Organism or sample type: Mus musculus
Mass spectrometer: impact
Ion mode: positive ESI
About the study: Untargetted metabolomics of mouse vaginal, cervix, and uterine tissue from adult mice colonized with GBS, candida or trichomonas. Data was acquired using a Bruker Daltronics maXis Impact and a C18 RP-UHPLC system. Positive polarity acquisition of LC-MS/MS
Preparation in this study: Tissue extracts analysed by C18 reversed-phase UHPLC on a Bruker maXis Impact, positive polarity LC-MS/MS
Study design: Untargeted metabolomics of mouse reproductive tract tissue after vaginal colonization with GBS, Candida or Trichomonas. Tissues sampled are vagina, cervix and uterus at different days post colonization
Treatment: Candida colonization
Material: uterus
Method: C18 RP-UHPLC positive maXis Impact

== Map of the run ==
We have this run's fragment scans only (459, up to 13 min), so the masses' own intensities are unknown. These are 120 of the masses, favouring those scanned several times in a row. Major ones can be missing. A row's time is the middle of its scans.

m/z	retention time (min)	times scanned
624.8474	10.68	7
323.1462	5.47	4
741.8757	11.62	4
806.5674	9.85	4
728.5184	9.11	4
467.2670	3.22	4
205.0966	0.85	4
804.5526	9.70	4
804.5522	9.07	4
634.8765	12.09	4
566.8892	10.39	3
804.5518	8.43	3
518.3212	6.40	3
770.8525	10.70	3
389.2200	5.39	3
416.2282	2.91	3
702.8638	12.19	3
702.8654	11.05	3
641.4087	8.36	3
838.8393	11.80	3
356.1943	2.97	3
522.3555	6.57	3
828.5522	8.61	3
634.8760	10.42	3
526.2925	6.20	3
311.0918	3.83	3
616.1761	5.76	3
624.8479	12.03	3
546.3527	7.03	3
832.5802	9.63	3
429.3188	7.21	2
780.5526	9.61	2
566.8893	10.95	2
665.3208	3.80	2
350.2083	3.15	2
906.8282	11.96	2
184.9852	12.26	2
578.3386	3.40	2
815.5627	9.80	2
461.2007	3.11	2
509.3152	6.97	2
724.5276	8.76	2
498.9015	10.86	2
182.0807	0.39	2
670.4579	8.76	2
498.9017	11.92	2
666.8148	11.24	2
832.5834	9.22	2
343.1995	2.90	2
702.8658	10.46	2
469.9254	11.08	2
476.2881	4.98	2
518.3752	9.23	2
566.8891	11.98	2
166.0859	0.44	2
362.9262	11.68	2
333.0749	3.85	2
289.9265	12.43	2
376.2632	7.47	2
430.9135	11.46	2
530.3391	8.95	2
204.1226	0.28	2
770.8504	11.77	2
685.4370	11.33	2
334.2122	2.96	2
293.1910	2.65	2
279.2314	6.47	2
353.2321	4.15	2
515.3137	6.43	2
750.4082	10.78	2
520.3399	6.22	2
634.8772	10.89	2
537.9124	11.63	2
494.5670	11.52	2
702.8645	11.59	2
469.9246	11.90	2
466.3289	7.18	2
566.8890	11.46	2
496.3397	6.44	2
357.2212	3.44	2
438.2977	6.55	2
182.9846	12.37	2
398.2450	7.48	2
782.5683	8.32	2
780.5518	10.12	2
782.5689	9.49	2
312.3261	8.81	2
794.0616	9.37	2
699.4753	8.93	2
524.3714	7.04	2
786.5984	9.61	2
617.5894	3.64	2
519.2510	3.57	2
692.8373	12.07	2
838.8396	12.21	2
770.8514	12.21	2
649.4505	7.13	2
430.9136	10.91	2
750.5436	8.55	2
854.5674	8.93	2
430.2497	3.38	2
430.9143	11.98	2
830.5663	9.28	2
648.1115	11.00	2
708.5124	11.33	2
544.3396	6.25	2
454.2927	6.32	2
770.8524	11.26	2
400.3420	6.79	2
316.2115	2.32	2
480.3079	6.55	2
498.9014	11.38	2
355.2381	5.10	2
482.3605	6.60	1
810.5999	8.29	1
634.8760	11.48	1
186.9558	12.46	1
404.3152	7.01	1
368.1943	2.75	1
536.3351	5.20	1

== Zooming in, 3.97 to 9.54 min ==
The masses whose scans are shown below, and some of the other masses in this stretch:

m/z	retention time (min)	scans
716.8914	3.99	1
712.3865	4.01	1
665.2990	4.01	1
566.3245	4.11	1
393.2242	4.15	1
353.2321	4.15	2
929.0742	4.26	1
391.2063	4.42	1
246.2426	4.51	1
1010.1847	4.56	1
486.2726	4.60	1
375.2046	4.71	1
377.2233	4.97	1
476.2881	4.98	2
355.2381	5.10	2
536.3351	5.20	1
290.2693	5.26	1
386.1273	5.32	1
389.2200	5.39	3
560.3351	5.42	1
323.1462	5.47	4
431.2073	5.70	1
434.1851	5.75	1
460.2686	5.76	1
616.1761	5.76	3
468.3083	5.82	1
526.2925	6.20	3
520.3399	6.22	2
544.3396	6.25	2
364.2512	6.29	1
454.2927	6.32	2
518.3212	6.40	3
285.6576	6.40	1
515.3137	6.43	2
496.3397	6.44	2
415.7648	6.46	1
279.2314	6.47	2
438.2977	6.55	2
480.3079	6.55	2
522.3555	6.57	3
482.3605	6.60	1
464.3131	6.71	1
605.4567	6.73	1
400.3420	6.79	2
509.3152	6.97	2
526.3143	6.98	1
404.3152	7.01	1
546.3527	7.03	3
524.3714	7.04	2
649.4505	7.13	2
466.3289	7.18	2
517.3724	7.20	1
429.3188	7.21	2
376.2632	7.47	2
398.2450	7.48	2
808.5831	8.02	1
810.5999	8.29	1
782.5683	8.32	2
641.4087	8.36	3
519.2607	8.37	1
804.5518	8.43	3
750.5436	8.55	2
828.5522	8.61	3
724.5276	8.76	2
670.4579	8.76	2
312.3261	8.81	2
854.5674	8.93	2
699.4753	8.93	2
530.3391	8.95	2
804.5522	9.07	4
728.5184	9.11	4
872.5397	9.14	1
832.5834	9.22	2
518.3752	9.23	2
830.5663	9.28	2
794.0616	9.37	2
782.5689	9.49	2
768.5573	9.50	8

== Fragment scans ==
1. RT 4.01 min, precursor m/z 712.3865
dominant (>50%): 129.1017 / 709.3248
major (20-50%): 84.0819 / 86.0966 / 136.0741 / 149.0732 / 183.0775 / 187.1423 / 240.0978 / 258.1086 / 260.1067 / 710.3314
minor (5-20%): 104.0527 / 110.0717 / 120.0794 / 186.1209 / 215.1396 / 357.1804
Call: Fragments with one fitting formula: 86.0966 C5H12N+. Commonly read as 86.0966 (leucine or isoleucine immonium), though other structures fit. No confident formula. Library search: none.

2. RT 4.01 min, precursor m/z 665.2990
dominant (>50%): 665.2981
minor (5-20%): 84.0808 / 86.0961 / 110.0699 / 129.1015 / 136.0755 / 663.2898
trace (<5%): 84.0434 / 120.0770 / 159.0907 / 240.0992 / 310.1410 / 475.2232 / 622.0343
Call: Fragments with one fitting formula: 159.0907 C10H11N2+, 136.0755 C8H10NO+, 86.0961 C5H12N+, 84.0808 C5H10N+, 84.0434 C4H6NO+. Commonly read as 159.0907 (tryptophan immonium), 136.0755 (tyrosine immonium), 86.0961 (leucine or isoleucine immonium), though other structures fit. No confident formula. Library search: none.

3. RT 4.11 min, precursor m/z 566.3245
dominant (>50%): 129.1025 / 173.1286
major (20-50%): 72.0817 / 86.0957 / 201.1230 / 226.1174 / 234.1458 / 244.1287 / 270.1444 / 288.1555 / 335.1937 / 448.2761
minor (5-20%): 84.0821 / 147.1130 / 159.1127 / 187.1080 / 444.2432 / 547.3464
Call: Fragments with one fitting formula: 129.1025 C6H13N2O+, 86.0957 C5H12N+. No confident formula. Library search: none.

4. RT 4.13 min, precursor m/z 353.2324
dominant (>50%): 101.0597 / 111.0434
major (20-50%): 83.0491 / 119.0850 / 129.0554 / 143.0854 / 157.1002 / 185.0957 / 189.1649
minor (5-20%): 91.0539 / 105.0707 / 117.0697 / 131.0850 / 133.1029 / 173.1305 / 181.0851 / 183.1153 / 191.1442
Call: Peaks explained: 111.0434 C6H7O2+, 101.0597 C5H9O2+. Ion formula C20H33O5+; adduct and structure open. (p = 1.00).
Candidates for C20H32O5 [M+H]+, with the chance of each:
PGI2, CCCCCC(O)C=CC1C(O)CC2OC(=CCCCC(=O)O)CC21 (0.43)
CCCCCC(=O)CCC1C(CC(=O)CCCCC(=O)O)=CCC1O (in silico) (0.05)
something else (0.52)

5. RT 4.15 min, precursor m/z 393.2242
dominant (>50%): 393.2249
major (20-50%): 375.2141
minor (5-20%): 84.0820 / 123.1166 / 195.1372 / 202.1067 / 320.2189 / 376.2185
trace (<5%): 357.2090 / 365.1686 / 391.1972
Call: Mass differences fit H2O to 375.2141. Fragments with one fitting formula: 123.1166 C9H15+. No confident formula. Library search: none.

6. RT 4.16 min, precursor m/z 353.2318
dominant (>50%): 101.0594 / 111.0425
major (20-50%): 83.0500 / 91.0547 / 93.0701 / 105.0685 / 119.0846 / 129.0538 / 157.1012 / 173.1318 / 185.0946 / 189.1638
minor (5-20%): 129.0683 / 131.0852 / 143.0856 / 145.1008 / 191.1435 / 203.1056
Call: Fragments: 157.1012 C12H13+, 119.0846 C9H11+, 101.0594 C5H9O2+. [M+H]+ of C20H32O5; a weak lead is PGI2, CCCCCC(O)C=CC1C(O)CC2OC(=CCCCC(=O)O)CC21 or something close to it. (p = 0.51)

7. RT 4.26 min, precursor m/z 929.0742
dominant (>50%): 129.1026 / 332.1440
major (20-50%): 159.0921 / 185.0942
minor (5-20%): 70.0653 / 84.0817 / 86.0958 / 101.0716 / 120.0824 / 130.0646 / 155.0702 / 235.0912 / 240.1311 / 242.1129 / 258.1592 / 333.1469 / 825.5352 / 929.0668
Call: Fragments with one fitting formula: 155.0702 C8H11O3+, 130.0646 C9H8N+, 129.1026 C6H13N2O+, 86.0958 C5H12N+, 70.0653 C4H8N+. Commonly read as 86.0958 (leucine or isoleucine immonium), though other structures fit. No confident formula. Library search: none.

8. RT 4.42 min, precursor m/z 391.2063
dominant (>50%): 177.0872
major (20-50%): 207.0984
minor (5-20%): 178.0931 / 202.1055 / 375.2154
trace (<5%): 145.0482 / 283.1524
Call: Best ion formula, uncertain: C20H32NaO6+. (p = 0.58)

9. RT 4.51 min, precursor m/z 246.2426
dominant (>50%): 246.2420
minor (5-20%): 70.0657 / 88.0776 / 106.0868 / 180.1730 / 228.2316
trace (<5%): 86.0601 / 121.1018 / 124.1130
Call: Mass differences fit H2O to 228.2316. Ion formula C14H32NO2+; adduct and structure open. A better scan would help confirm this. (p = 0.94).
Candidates, with the chance of each:
2-[decyl(2-hydroxyethyl)amino]ethanol, CCCCCCCCCCN(CCO)CCO as [M+H]+ (0.37)
Myristic acid, CCCCCCCCCCCCCC(=O)O as [M+NH4]+ (0.08)
something else (0.55)

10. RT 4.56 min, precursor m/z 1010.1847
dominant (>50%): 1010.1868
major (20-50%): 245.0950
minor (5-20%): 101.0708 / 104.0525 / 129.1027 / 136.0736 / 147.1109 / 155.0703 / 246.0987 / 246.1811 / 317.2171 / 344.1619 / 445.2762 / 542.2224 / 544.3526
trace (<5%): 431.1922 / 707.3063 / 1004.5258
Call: Fragments with one fitting formula: 155.0703 C8H11O3+, 101.0708 C4H9N2O+. No confident formula. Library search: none.

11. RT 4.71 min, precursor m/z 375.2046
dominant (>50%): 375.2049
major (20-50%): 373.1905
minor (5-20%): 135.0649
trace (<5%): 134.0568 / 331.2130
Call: Mass differences fit CO2 to 331.2130. Best ion formula, uncertain: C24H27N2O2+. A better scan would help confirm this.

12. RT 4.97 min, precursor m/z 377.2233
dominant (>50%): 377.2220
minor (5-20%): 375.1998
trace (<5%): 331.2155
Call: Best ion formula, uncertain: C24H29N2O2+. A better scan would help confirm this.

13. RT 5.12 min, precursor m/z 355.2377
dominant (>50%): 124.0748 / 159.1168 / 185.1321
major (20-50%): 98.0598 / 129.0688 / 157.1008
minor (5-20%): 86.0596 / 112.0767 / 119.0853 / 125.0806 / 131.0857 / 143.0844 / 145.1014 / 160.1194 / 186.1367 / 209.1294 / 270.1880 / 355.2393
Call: Best ion formula, uncertain: C22H31N2O2+. (p = 0.77)

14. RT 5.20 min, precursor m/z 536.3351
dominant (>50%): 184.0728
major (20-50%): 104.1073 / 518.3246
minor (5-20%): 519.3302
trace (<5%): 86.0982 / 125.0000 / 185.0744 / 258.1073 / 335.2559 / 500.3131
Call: Mass differences fit H2O to 518.3246. Assigned ions: 518.3246 C26H49NO7P+, 184.0728 C5H15NO4P+, 125.0000 C2H6O4P+, 104.1073 C5H14NO+. Ion C26H51NO8P+, likely [M+H]+ of C26H50NO8P; structure open. (p = 0.80) Likely class: Glycerophospholipids.

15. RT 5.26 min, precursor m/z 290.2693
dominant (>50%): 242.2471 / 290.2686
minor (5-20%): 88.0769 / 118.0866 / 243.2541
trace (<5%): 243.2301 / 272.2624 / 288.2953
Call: Best ion formula, uncertain: C16H36NO3+. (p = 0.50).
Candidates for C16H36NO3 [M]+, with the chance of each:
dodecyl-hydroxy-bis(2-hydroxyethyl)azanium, CCCCCCCCCCCC[N+](O)(CCO)CCO (0.43)
something else (0.57)

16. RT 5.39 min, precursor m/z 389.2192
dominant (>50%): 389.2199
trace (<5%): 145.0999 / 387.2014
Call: Best ion formula, uncertain: C23H30N2NaO2+. A better scan would help confirm this. (p = 0.80)

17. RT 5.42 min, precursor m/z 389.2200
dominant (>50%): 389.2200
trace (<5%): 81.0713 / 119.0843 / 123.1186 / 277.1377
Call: Best ion formula, uncertain: C21H25N8+. A better scan would help confirm this.

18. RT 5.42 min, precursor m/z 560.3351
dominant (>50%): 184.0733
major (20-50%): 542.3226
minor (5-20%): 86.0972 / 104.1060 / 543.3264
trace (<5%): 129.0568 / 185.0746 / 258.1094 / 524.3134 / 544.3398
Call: Mass differences fit H2O to 542.3226. Fragments: 542.3226 C28H49NO7P+, 184.0733 C5H15NO4P+. Ion C28H51NO8P+, likely [M+H]+ of C28H50NO8P; structure open. (p = 0.99) Likely class: Glycerophospholipids.

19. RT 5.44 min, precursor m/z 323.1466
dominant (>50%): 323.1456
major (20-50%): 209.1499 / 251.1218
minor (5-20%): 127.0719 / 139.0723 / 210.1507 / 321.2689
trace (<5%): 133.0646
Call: Best ion formula, uncertain: C15H24NaO6+. A better scan would help confirm this. (p = 0.87)

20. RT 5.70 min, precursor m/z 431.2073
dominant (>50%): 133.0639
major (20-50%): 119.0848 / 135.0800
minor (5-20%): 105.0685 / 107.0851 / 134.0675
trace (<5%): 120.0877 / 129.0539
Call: Ion C24H31O7+, likely [M+H]+ of C24H30O7; structure open. (p = 0.88) Likely class: Benzene and substituted derivatives.

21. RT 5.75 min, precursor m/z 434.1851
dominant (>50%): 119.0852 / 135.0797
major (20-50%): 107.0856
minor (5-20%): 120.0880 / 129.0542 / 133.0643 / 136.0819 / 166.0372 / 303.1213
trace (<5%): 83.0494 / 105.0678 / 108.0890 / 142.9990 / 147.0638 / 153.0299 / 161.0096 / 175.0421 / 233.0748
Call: Fragments with one fitting formula: 129.0542 C6H9O3+, 119.0852 C9H11+, 107.0856 C8H11+. No confident formula. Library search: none.

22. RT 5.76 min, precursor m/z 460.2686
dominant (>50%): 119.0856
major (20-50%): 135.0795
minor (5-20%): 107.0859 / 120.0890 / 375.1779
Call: Fragments with one fitting formula: 119.0856 C9H11+, 107.0859 C8H11+. No confident formula. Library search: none.

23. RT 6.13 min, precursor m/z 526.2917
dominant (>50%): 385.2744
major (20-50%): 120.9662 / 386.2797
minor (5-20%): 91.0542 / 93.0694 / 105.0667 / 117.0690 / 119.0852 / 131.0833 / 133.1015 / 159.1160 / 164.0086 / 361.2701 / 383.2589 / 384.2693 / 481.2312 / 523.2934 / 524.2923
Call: Peaks explained: 481.2312 C25H38O7P+, 385.2744 C25H37O3+, 133.1015 C10H13+, 119.0852 C9H11+. Ion formula C27H45NO7P+; adduct and structure open. (p = 1.00) Likely class: Glycerophospholipids.

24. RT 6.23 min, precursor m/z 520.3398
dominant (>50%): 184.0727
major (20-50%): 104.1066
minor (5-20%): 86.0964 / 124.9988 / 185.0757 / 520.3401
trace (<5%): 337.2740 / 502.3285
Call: Fragment formulas: 184.0727 C5H15NO4P+, 124.9988 C2H6O4P+, 104.1066 C5H14NO+, 86.0964 C5H12N+. [M+H]+ of LPC 18:2, C26H50NO7P (rule-based lipid annotation). Double-bond position and branching are not determined.

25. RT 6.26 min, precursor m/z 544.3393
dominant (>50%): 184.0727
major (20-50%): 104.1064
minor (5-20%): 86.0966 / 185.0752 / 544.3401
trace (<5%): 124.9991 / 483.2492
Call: Lipid: LPC 20:4 (C28H50NO7P, [M+H]+). Double-bond position and branching are not determined.

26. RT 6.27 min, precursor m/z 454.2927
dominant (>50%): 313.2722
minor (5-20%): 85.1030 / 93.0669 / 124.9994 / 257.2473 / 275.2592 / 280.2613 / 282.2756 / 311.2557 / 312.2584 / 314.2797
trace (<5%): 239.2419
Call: Assigned ions: 313.2722 C19H37O3+, 311.2557 C19H35O3+, 280.2613 C18H34NO+, 257.2473 C16H33O2+. Fragments are those of a lysophosphatidylethanolamine. Mass fits LPE 16:0, C21H44NO7P, as [M+H]+.

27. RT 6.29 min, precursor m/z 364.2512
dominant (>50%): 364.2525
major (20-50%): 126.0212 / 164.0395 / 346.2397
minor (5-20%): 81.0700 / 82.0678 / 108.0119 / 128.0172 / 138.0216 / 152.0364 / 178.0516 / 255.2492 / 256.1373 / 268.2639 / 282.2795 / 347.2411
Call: Mass differences fit H2O to 346.2397. Peaks explained: 346.2397 C18H36NO3S+, 152.0364 C4H10NO3S+, 138.0216 C3H8NO3S+, 126.0212 C2H8NO3S+. Ion C18H38NO4S+, likely [M+H]+ of C18H37NO4S; structure open. (p = 0.88). Likely class: Organic sulfonic acids and derivatives.
Candidates for C18H37NO4S [M+H]+, with the chance of each:
CCCCCCCCCCCCCCC(=O)CNCCS(=O)(=O)O (in silico) (0.21)
something else (0.79)

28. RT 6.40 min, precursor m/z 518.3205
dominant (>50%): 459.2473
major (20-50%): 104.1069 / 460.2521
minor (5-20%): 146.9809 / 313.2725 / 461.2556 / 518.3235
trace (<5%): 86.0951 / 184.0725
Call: Level 3: C24H50NO7P | [M+Na]+ | LPC 16:0 or isomer. Class: lysophosphatidylcholine.

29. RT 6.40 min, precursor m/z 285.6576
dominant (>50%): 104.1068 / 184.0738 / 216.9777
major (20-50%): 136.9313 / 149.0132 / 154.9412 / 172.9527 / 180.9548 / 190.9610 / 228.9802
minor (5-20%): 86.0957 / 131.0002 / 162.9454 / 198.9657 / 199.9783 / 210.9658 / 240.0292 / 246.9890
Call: Reads as inorganic or metal-containing ion. A better scan would help confirm this. (p = 0.78)

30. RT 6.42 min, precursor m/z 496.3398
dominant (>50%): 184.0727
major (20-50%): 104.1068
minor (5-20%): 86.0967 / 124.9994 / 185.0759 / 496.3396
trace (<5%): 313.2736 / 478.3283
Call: Comes out with scan 28, and the two masses fit one molecule, C24H50NO7P, as [M+Na]+ there and [M+H]+ here. Assigned product ions: 313.2736 C19H37O3+, 184.0727 C5H15NO4P+, 124.9994 C2H6O4P+, 104.1068 C5H14NO+, 86.0967 C5H12N+. Fragments are those of a lysophosphatidylcholine. Mass fits LPC 16:0, C24H50NO7P, as [M+H]+.

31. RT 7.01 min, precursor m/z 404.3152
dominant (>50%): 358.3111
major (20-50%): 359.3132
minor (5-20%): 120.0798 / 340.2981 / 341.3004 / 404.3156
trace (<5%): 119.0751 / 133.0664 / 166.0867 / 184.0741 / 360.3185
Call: Mass differences fit CH2O2 + H2O to 340.2981. Ion C25H42NO3+, likely [M+H]+ of C25H41NO3; structure open. (p = 0.87)

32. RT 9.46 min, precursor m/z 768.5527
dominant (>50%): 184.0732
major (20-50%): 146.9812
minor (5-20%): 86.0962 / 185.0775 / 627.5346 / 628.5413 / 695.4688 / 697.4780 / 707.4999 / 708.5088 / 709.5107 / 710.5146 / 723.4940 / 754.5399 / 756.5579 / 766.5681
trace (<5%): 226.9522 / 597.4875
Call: Mass differences fit C2H8NO4P to 627.5346. Best ion formula, uncertain: C43H79NO8P+. (p = 0.89) Likely class: Glycerophospholipids. A better scan would help confirm this.

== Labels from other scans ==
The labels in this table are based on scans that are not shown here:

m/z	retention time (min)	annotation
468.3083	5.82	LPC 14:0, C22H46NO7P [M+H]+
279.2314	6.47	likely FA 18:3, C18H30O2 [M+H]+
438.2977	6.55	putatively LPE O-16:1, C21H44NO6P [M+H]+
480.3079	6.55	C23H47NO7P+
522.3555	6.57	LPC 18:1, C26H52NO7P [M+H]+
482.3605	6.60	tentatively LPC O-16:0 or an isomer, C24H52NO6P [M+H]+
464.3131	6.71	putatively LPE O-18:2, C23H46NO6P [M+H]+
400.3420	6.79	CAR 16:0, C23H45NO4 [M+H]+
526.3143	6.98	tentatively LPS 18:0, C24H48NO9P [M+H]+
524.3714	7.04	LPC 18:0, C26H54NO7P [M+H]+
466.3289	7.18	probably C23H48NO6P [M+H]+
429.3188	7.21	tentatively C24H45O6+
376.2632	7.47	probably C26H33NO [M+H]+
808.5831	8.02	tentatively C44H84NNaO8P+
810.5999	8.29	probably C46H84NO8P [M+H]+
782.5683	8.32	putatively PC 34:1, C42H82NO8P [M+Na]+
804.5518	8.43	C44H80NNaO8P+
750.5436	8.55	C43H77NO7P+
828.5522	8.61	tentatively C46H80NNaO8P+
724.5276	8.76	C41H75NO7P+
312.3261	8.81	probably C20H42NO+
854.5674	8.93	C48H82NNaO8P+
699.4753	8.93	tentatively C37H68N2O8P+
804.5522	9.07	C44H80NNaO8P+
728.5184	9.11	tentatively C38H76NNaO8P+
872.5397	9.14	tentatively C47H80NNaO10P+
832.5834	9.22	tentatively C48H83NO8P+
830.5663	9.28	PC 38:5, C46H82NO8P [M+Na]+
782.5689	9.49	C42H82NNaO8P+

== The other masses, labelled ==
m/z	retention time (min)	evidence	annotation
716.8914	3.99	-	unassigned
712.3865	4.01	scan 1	unassigned
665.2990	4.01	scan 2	unassigned
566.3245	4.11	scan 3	unassigned
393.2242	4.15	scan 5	unassigned
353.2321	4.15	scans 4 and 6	tentatively PGI2 or an isomer, C20H32O5 [M+H]+
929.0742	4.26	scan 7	unassigned
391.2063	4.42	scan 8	tentatively C20H32NaO6+
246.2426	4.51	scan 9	probably C14H32NO2+
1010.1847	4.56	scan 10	unassigned
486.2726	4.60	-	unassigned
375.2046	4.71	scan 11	tentatively C24H27N2O2+
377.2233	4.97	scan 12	tentatively C24H29N2O2+
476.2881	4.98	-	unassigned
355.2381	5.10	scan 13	tentatively C22H31N2O2+
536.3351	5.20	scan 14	probably C26H50NO8P [M+H]+
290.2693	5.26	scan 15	tentatively C16H36NO3+
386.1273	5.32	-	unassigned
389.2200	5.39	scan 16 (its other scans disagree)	tentatively C23H30N2NaO2+
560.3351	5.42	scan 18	probably C28H50NO8P [M+H]+
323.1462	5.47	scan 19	tentatively C15H24NaO6+
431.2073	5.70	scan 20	probably C24H30O7 [M+H]+
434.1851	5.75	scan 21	unassigned
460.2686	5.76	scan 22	unassigned
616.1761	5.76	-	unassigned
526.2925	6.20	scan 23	C27H45NO7P+
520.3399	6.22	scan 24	LPC 18:2, C26H50NO7P [M+H]+
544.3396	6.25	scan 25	LPC 20:4, C28H50NO7P [M+H]+
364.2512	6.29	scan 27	probably C18H37NO4S [M+H]+
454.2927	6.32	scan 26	LPE 16:0, C21H44NO7P [M+H]+
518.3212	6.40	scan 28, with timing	probably [M+Na]+ of the molecule that gives 496.3397 (LPC 16:0)
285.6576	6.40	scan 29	probably an inorganic or metal-containing ion
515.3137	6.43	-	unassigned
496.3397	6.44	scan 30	LPC 16:0, C24H50NO7P [M+H]+
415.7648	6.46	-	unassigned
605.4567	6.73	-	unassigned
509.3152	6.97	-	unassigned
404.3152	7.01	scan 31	probably C25H41NO3 [M+H]+
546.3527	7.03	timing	probably [M+Na]+ of the molecule that gives 524.3714 (LPC 18:0)
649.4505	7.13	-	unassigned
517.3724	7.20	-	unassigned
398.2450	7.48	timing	probably [M+Na]+ of the molecule that gives 376.2632 (C26H33NO)
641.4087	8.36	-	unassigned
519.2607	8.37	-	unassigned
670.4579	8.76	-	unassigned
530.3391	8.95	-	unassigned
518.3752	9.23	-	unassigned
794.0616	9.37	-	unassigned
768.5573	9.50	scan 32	tentatively C43H79NO8P+

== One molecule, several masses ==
- At 6.44 min, 2 masses probably come from one molecule, LPC 16:0 (C24H50NO7P): 496.3397 [M+H]+ and 518.3212 [M+Na]+.
- At 7.04 min, 2 masses probably come from one molecule, LPC 18:0 (C26H54NO7P): 524.3714 [M+H]+ and 546.3527 [M+Na]+.
- At 7.47 min, 2 masses probably come from one molecule, C26H33NO: 376.2632 [M+H]+ and 398.2450 [M+Na]+.